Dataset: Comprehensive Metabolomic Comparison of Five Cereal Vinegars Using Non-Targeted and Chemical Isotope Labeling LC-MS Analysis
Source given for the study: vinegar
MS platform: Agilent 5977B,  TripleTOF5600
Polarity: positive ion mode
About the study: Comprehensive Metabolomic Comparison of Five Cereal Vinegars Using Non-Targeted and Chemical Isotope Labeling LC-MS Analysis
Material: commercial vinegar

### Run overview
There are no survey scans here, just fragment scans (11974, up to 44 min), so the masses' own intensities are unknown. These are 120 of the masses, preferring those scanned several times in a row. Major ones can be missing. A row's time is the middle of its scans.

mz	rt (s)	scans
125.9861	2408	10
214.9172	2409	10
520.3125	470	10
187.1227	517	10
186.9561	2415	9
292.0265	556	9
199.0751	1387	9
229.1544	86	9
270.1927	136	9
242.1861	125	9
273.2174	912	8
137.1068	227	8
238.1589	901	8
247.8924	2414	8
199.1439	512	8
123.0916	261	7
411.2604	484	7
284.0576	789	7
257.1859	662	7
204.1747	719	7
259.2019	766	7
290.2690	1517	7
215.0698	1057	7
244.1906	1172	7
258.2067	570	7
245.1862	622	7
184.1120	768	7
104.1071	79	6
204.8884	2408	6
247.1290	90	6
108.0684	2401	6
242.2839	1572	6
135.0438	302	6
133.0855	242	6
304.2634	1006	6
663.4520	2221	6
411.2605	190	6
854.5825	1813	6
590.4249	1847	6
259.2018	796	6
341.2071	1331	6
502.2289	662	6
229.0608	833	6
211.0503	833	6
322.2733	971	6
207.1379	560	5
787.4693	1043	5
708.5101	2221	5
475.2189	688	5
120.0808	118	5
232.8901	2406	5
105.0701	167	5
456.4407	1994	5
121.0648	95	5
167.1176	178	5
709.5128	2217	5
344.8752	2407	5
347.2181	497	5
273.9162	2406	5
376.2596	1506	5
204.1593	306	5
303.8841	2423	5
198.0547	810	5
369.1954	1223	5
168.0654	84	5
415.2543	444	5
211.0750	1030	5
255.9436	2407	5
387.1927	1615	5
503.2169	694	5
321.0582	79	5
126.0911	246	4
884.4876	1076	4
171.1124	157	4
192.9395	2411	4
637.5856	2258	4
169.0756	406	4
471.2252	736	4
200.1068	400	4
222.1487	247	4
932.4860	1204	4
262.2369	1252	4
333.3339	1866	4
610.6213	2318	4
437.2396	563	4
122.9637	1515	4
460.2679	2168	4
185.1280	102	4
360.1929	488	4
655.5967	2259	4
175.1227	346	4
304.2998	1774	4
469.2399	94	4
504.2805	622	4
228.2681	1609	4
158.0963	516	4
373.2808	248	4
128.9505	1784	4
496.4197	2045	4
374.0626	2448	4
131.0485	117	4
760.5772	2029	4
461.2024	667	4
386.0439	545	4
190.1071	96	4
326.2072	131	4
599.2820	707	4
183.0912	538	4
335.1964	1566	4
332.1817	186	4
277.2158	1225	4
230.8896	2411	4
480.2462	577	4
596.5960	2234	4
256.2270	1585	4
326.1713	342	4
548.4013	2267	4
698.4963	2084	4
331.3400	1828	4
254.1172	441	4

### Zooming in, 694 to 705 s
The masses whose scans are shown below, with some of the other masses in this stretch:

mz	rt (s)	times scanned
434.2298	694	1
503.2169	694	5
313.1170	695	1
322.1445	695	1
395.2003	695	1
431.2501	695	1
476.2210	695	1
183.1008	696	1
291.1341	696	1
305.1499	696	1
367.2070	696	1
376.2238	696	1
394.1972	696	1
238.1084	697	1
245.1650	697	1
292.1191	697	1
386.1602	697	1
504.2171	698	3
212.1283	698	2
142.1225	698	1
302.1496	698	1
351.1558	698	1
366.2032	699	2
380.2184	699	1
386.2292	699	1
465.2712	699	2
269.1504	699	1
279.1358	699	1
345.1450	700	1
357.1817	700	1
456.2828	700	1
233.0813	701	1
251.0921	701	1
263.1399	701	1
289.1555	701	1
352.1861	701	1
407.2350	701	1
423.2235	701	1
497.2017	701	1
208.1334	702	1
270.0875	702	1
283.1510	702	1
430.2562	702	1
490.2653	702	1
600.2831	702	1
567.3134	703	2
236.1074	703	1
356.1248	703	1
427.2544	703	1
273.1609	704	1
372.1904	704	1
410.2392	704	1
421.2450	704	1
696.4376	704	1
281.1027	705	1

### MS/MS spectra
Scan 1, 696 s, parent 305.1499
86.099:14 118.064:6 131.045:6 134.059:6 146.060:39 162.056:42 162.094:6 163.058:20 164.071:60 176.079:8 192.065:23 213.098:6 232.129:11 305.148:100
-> Best ion formula, uncertain: C16H21N2O4+. (p = 0.57).
Assigned peaks: m/z 118.064 C8H8N+ | m/z 131.045 C4H7N2O3+ | m/z 134.059 C8H8NO+ | m/z 146.060 C9H8NO+ | m/z 162.056 C9H8NO2+ | m/z 164.071 C9H10NO2+ | m/z 192.065 C10H10NO3+ | m/z 305.148 C16H21N2O4+ precursor

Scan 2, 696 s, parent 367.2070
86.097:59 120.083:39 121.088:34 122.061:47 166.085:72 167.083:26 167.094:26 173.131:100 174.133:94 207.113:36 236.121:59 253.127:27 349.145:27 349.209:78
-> Best ion formula, uncertain: C18H28N3O5+. What was isolated is the M+1 isotope of that ion.

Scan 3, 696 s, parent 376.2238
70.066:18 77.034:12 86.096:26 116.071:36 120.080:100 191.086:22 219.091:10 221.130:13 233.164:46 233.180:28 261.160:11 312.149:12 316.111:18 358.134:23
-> By mass alone: 116.071 C5H10NO2+, 86.096 C5H12N+. Often a marker: 86.096 (leucine or isoleucine immonium); isomers are possible.

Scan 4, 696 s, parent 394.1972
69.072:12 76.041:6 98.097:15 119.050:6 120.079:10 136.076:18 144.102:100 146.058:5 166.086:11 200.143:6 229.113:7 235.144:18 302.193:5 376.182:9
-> Ion C19H28N3O6+, likely [M+H]+ of C19H27N3O6; structure open. (p = 0.94).
Assigned peaks: m/z 98.097 C6H12N+ | m/z 119.050 C8H7O+ | m/z 136.076 C8H10NO+ | m/z 144.102 C7H14NO2+ | m/z 166.086 C9H12NO2+ | m/z 200.143 C14H18N+ | m/z 235.144 C13H19N2O2+

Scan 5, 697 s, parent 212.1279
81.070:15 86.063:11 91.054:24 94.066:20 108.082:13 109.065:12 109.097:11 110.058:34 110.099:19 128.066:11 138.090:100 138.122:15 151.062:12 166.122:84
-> Ion C11H18NO3+, likely [M+H]+ of C11H17NO3; structure open.

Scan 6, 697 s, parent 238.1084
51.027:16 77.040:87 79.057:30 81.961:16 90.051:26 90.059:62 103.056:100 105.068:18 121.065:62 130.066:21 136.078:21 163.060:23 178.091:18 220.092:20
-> Best ion formula, uncertain: C12H16NO4+. This spectrum alone may not be enough to confirm it. Much of the strong signal is not assigned to this ion.

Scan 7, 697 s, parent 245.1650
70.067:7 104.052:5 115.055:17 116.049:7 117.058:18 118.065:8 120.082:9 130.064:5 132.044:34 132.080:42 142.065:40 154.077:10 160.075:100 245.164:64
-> Ion C15H21N2O+, likely [M+H]+ of C15H20N2O; structure open. (p = 0.99).
Assigned peaks: m/z 115.055 C9H7+ | m/z 116.049 C8H6N+ | m/z 117.058 C8H7N+• | m/z 118.065 C8H8N+ | m/z 120.082 C8H10N+ | m/z 132.044 C8H6NO+ | m/z 132.080 C9H10N+ | m/z 142.065 C10H8N+ | m/z 160.075 C10H10NO+ | m/z 245.164 C15H21N2O+ precursor
Possible structures for C15H20N2O [M+H]+ (probability): 2'-(2-methylpropyl)spiro[1H-indole-3,3'-pyrrolidine]-2-one, CC(C)CC1NCCC12C(=O)Nc1ccccc12 (in silico), p=8% | 2'-tert-butylspiro[1H-indole-3,3'-pyrrolidine]-2-one, CC(C)(C)C1NCCC12C(=O)Nc1ccccc12, p=6% | none of these, p=86%

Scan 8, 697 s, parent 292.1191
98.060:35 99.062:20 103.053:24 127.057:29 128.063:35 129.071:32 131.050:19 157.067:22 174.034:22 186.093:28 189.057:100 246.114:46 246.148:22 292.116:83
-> Best ion formula, uncertain: C15H18NO5+.

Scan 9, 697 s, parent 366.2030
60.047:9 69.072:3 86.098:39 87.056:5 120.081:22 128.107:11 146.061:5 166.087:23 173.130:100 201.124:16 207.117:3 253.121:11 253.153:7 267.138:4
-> [M+H]+ of C18H27N3O5; a weak lead is Ser-Leu-Phe, CC(C)CC(NC(=O)C(N)CO)C(=O)NC(Cc1ccccc1)C(=O)O or something close to it. (p = 0.53).
Assigned peaks: m/z 87.056 C3H7N2O+ | m/z 120.081 C8H10N+ | m/z 128.107 C7H14NO+ | m/z 146.061 C9H8NO+ | m/z 166.087 C9H12NO2+ | m/z 173.130 C8H17N2O2+ | m/z 201.124 C9H17N2O3+ | m/z 253.121 C15H15N3O+•
Possible structures for C18H27N3O5 [M+H]+ (probability): Ser-Leu-Phe, CC(C)CC(NC(=O)C(N)CO)C(=O)NC(Cc1ccccc1)C(=O)O, p=18% | Ser-Ile-Phe, CCC(C)C(NC(=O)C(N)CO)C(=O)NC(Cc1ccccc1)C(=O)O, p=7% | none of these, p=75%

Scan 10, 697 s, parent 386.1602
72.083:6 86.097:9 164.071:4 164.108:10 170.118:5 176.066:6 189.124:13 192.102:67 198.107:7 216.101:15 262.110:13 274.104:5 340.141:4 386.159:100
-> Best ion formula, uncertain: C21H24NO6+. (p = 0.57).
Assigned peaks: m/z 86.097 C5H12N+ | m/z 164.071 C9H10NO2+ | m/z 164.108 C10H14NO+ | m/z 170.118 C9H16NO2+ | m/z 192.102 C11H14NO2+ | m/z 216.101 C13H14NO2+ | m/z 262.110 C14H16NO4+ | m/z 386.159 C21H24NO6+ precursor

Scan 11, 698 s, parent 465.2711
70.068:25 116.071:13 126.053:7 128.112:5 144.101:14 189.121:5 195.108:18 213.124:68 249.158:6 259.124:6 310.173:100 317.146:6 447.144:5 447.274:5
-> Ion C23H37N4O6+, likely [M+H]+ of C23H36N4O6; structure open.

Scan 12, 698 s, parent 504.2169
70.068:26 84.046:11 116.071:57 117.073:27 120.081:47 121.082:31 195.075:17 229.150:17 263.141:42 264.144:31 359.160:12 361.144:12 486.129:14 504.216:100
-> Ion C24H31N4O8+, likely [M+H]+ of C24H30N4O8; structure open. What was isolated is the M+1 isotope of that ion. (p = 0.87)

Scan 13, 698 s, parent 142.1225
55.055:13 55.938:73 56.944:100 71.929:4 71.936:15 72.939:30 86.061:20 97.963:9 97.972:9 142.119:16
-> Best ion formula, uncertain: C8H16NO+. This spectrum alone may not be enough to confirm it. Much of the strong signal is not assigned to this ion.

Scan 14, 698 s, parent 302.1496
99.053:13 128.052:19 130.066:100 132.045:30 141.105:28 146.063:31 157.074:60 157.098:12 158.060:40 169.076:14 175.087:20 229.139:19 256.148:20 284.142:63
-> [M+H]+ of C16H19N3O3; a weak lead is CC(C)C1NC(=O)C2CC3(O)c4ccccc4NC3N2C1=O or something close to it. (p = 0.56).
Assigned peaks: m/z 130.066 C9H8N+ | m/z 132.045 C8H6NO+ | m/z 157.098 C7H13N2O2+ | m/z 158.060 C10H8NO+ | m/z 169.076 C11H9N2+ | m/z 175.087 C10H11N2O+ | m/z 284.142 C16H18N3O2+

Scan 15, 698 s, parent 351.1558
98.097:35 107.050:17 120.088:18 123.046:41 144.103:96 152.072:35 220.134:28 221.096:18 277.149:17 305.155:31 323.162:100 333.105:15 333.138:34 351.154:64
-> Best ion formula, uncertain: C17H23N2O6+. (p = 0.54).
Assigned peaks: m/z 98.097 C6H12N+ | m/z 107.050 C7H7O+ | m/z 144.103 C7H14NO2+ | m/z 152.072 C8H10NO2+ | m/z 220.134 C13H18NO2+ | m/z 221.096 C16H13O+ | m/z 323.162 C16H23N2O5+ | m/z 351.154 C17H23N2O6+ precursor
Possible structures for C17H22N2O6 [M+H]+ (probability): CC(C)CC1NC(=O)C(Cc2ccc(O)c(O)c2)N(CC(=O)O)C1=O, p=32% | none of these, p=68%

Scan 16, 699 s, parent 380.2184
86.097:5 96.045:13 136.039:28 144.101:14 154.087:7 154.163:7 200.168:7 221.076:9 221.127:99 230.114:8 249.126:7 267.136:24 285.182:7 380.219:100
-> The ion is C19H30N3O5+. (p = 0.96).
Assigned peaks: m/z 86.097 C5H12N+ | m/z 96.045 C5H6NO+ | m/z 136.039 C7H6NO2+ | m/z 154.087 C8H12NO2+ | m/z 221.127 C12H17N2O2+ | m/z 230.114 C9H16N3O4+ | m/z 285.182 C14H25N2O4+ | m/z 380.219 C19H30N3O5+ precursor

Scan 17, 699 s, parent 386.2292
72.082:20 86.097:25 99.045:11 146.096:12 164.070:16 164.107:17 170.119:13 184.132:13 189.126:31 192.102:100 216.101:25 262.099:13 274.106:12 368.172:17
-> By mass alone: 170.119 C9H16NO2+, 86.097 C5H12N+, 72.082 C4H10N+. Often a marker: 86.097 (leucine or isoleucine immonium); isomers are possible.

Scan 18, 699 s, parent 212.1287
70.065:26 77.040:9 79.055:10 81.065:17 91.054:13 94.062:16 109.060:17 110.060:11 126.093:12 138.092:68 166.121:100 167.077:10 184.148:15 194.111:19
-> Ion C11H18NO3+, likely [M+H]+ of C11H17NO3; structure open.

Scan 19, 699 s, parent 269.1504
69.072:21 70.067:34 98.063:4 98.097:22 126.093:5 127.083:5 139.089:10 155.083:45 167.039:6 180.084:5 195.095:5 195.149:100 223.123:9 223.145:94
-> Tentative formulas, best first: C13H21N2O4+ 0.58. Top candidate: [M+H]+ of C13H20N2O4. Under C13H21N2O4+: fragment formulas: 223.145 C12H19N2O2+, 195.149 C11H19N2O+, 155.083 C7H11N2O2+, 98.097 C6H12N+. Precursor loses CH2O2 to 223.145.

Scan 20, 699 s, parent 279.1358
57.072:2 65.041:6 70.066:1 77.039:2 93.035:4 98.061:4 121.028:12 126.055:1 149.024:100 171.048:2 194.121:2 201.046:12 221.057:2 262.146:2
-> Best ion formula, uncertain: C14H19N2O4+. (p = 0.61).
Assigned peaks: m/z 98.061 C5H8NO+ | m/z 121.028 C7H5O2+ | m/z 149.024 C8H5O3+

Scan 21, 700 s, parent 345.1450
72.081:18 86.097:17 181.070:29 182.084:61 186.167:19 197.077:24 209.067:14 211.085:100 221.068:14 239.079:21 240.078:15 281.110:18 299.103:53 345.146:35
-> Best ion formula, uncertain: C18H21N2O5+. This spectrum alone may not be enough to confirm it. (p = 0.60).
Assigned peaks: m/z 72.081 C4H10N+ | m/z 86.097 C5H12N+ | m/z 182.084 C12H10N2+• | m/z 211.085 C10H13NO4+• | m/z 221.068 C11H11NO4+• | m/z 239.079 C11H13NO5+• | m/z 240.078 C15H12O3+• | m/z 299.103 C16H15N2O4+ | m/z 345.146 C18H21N2O5+ precursor
Possible structures for C18H20N2O5 [M+H]+ (probability): Tyr-Tyr, NC(Cc1ccc(O)cc1)C(=O)NC(Cc1ccc(O)cc1)C(=O)O, p=46% | none of these, p=54%

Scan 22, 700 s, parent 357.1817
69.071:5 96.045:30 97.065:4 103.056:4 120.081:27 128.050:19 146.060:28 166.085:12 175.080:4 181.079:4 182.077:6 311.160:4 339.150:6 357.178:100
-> By mass alone: 128.050 C9H6N+, 120.081 C8H10N+, 96.045 C5H6NO+. Often a marker: 120.081 (phenylalanine immonium); isomers are possible.

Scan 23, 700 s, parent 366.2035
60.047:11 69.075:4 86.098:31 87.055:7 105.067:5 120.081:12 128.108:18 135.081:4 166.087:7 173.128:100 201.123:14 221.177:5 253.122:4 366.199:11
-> [M+H]+ of C18H27N3O5; a weak lead is Ser-Leu-Phe, CC(C)CC(NC(=O)C(N)CO)C(=O)NC(Cc1ccccc1)C(=O)O or something close to it. (p = 0.53).
Assigned peaks: m/z 87.055 C3H7N2O+ | m/z 105.067 C3H9N2O2+ | m/z 120.081 C8H10N+ | m/z 166.087 C9H12NO2+ | m/z 173.128 C8H17N2O2+ | m/z 201.123 C9H17N2O3+ | m/z 366.199 C18H28N3O5+ precursor
Possible structures for C18H27N3O5 [M+H]+ (probability): Ser-Leu-Phe, CC(C)CC(NC(=O)C(N)CO)C(=O)NC(Cc1ccccc1)C(=O)O, p=17% | Ser-Ile-Phe, CCC(C)C(NC(=O)C(N)CO)C(=O)NC(Cc1ccccc1)C(=O)O, p=7% | none of these, p=76%

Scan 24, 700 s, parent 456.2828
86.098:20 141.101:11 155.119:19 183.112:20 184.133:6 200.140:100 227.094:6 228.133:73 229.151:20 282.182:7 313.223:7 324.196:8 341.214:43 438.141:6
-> Ion C21H38N5O6+, likely [M+H]+ of C21H37N5O6; structure open. (p = 0.96).
Assigned peaks: m/z 155.119 C8H15N2O+ | m/z 183.112 C9H15N2O2+ | m/z 184.133 C10H18NO2+ | m/z 200.140 C9H18N3O2+ | m/z 228.133 C10H18N3O3+ | m/z 282.182 C14H24N3O3+ | m/z 313.223 C15H29N4O3+

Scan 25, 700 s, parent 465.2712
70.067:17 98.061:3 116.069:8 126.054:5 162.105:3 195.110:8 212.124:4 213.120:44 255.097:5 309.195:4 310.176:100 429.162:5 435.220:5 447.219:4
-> Ion C23H37N4O6+, likely [M+H]+ of C23H36N4O6; structure open. (p = 0.95).
Assigned peaks: m/z 126.054 C6H8NO2+ | m/z 195.110 C5H15N4O4+ | m/z 213.120 C5H17N4O5+ | m/z 255.097 C11H15N2O5+ | m/z 310.176 C15H24N3O4+

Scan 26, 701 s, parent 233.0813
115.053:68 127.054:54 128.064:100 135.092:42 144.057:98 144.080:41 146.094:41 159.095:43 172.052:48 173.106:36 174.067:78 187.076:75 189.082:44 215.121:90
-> Best ion formula, uncertain: C13H13O4+. May be an in-source fragment. Much of the strong signal is not assigned to this ion.

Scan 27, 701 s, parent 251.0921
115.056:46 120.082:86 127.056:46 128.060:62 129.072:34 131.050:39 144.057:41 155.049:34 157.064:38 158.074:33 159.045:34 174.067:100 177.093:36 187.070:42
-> Precursor loses C2H2O3 to 177.093. By mass alone: 115.056 C9H7+.

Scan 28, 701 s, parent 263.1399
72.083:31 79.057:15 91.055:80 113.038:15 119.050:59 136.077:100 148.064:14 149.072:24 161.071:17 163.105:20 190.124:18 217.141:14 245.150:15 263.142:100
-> Tentative formulas, best first: C14H19N2O3+ 0.23. By mass alone: 136.077 C8H10NO+, 91.055 C7H7+. Often a marker: 136.077 (tyrosine immonium), 91.055 (benzyl or tropylium); isomers are possible.

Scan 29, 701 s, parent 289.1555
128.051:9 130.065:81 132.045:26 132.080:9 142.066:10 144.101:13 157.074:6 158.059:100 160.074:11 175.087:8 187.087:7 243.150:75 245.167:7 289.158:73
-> Precursor loses CH2O2 to 243.150. By mass alone: 142.066 C10H8N+, 130.065 C9H8N+, 128.051 C9H6N+. Often a marker: 130.065 (indole methylene); isomers are possible.

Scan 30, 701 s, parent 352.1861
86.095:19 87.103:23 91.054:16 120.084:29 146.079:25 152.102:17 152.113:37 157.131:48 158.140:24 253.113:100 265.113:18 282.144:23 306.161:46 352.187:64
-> By mass alone: 91.054 C7H7+. Often a marker: 91.054 (benzyl or tropylium); isomers are possible.

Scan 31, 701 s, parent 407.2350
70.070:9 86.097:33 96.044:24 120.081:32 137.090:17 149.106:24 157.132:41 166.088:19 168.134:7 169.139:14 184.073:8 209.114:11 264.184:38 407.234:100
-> By mass alone: 120.081 C8H10N+, 86.097 C5H12N+. Often a marker: 120.081 (phenylalanine immonium); isomers are possible.

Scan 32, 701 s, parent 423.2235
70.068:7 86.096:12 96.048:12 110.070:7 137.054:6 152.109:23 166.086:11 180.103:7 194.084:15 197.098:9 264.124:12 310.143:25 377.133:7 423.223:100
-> By mass alone: 86.096 C5H12N+. Often a marker: 86.096 (leucine or isoleucine immonium); isomers are possible.

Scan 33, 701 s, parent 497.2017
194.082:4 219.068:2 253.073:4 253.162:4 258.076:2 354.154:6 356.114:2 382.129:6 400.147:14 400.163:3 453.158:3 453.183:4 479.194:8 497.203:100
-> Best ion formula, uncertain: C23H30N4NaO7+. This ion alone may not settle the call. (p = 0.87).
Assigned peaks: m/z 194.082 C10H12NO3+ | m/z 219.068 C15H9NO+• | m/z 258.076 C14H12NO4+ | m/z 356.114 C19H18NO6+ | m/z 400.147 C18H23N3NaO6+ | m/z 479.194 C23H28N4NaO6+ | m/z 497.203 C23H30N4NaO7+ precursor

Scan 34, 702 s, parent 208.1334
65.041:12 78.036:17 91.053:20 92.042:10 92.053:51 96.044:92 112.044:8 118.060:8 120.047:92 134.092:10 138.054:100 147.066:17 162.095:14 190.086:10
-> The ion is C12H18NO2+.

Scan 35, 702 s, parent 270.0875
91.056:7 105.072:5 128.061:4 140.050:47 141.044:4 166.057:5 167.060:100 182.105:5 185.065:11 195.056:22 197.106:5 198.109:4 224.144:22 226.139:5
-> Best ion formula, uncertain: C14H12N3O3+. (p = 0.57).
Assigned peaks: m/z 140.050 C10H6N+ | m/z 167.060 C11H7N2+ | m/z 195.056 C12H7N2O+
Possible structures for C14H11N3O3 [M+H]+ (probability): O=C(O)CNC(=O)c1nccc2c1[nH]c1ccccc12 (in silico), p=11% | none of these, p=89%

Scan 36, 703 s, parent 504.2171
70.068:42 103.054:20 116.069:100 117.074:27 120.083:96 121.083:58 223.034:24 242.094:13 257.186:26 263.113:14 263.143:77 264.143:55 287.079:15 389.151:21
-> Ion C24H31N4O8+, likely [M+H]+ of C24H30N4O8; structure open. What was isolated is the M+1 isotope of that ion. (p = 0.83)

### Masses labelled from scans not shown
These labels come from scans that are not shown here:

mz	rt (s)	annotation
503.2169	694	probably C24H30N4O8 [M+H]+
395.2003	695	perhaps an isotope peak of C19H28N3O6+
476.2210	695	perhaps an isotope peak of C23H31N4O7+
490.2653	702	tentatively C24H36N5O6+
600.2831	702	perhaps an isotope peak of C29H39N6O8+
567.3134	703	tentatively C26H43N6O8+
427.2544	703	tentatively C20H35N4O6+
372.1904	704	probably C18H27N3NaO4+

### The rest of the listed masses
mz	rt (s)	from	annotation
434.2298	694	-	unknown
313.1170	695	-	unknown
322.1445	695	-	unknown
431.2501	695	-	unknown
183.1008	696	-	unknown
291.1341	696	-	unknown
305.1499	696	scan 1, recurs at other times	tentatively C16H21N2O4+ (perhaps background, or a peak's tail)
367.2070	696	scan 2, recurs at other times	perhaps an isotope peak of C18H28N3O5+ (perhaps background, or a peak's tail)
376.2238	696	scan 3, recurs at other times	unknown (perhaps background, or a peak's tail)
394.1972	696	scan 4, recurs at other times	probably C19H27N3O6 [M+H]+ (perhaps background, or a peak's tail)
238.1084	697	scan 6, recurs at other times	tentatively C12H16NO4+ (the spectrum may be mixed) (perhaps background, or a peak's tail)
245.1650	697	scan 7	probably C15H20N2O [M+H]+
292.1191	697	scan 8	tentatively C15H18NO5+
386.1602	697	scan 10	tentatively C21H24NO6+
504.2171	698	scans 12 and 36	perhaps an isotope peak of C24H31N4O8+
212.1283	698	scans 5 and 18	probably C11H17NO3 [M+H]+
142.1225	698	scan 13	tentatively C8H16NO+ (the spectrum may be mixed)
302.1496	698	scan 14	tentatively CC(C)C1NC(=O)C2CC3(O)c4ccccc4NC3N2C1=O or an isomer, C16H19N3O3 [M+H]+
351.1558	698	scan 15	tentatively C17H23N2O6+
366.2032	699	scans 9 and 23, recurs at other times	tentatively Ser-Leu-Phe or an isomer, C18H27N3O5 [M+H]+ (perhaps background, or a peak's tail)
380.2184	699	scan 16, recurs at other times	C19H30N3O5+ (perhaps background, or a peak's tail)
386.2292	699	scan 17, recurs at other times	unknown (perhaps background, or a peak's tail)
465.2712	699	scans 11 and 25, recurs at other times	probably C23H36N4O6 [M+H]+ (perhaps background, or a peak's tail)
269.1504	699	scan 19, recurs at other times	unknown (perhaps background, or a peak's tail)
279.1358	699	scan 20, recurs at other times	tentatively C14H19N2O4+ (perhaps background, or a peak's tail)
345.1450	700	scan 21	tentatively C18H21N2O5+
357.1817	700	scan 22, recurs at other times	unknown (perhaps background, or a peak's tail)
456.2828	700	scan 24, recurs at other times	probably C21H37N5O6 [M+H]+ (perhaps background, or a peak's tail)
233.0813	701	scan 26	tentatively C13H13O4+ (the spectrum may be mixed)
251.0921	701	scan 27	unknown
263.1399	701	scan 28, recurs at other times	unknown (perhaps background, or a peak's tail)
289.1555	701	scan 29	unknown
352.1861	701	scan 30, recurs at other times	unknown (perhaps background, or a peak's tail)
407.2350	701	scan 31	unknown
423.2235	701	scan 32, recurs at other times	unknown (perhaps background, or a peak's tail)
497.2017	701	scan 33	tentatively C23H30N4NaO7+
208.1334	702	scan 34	probably C12H18NO2+
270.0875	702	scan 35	tentatively C14H12N3O3+
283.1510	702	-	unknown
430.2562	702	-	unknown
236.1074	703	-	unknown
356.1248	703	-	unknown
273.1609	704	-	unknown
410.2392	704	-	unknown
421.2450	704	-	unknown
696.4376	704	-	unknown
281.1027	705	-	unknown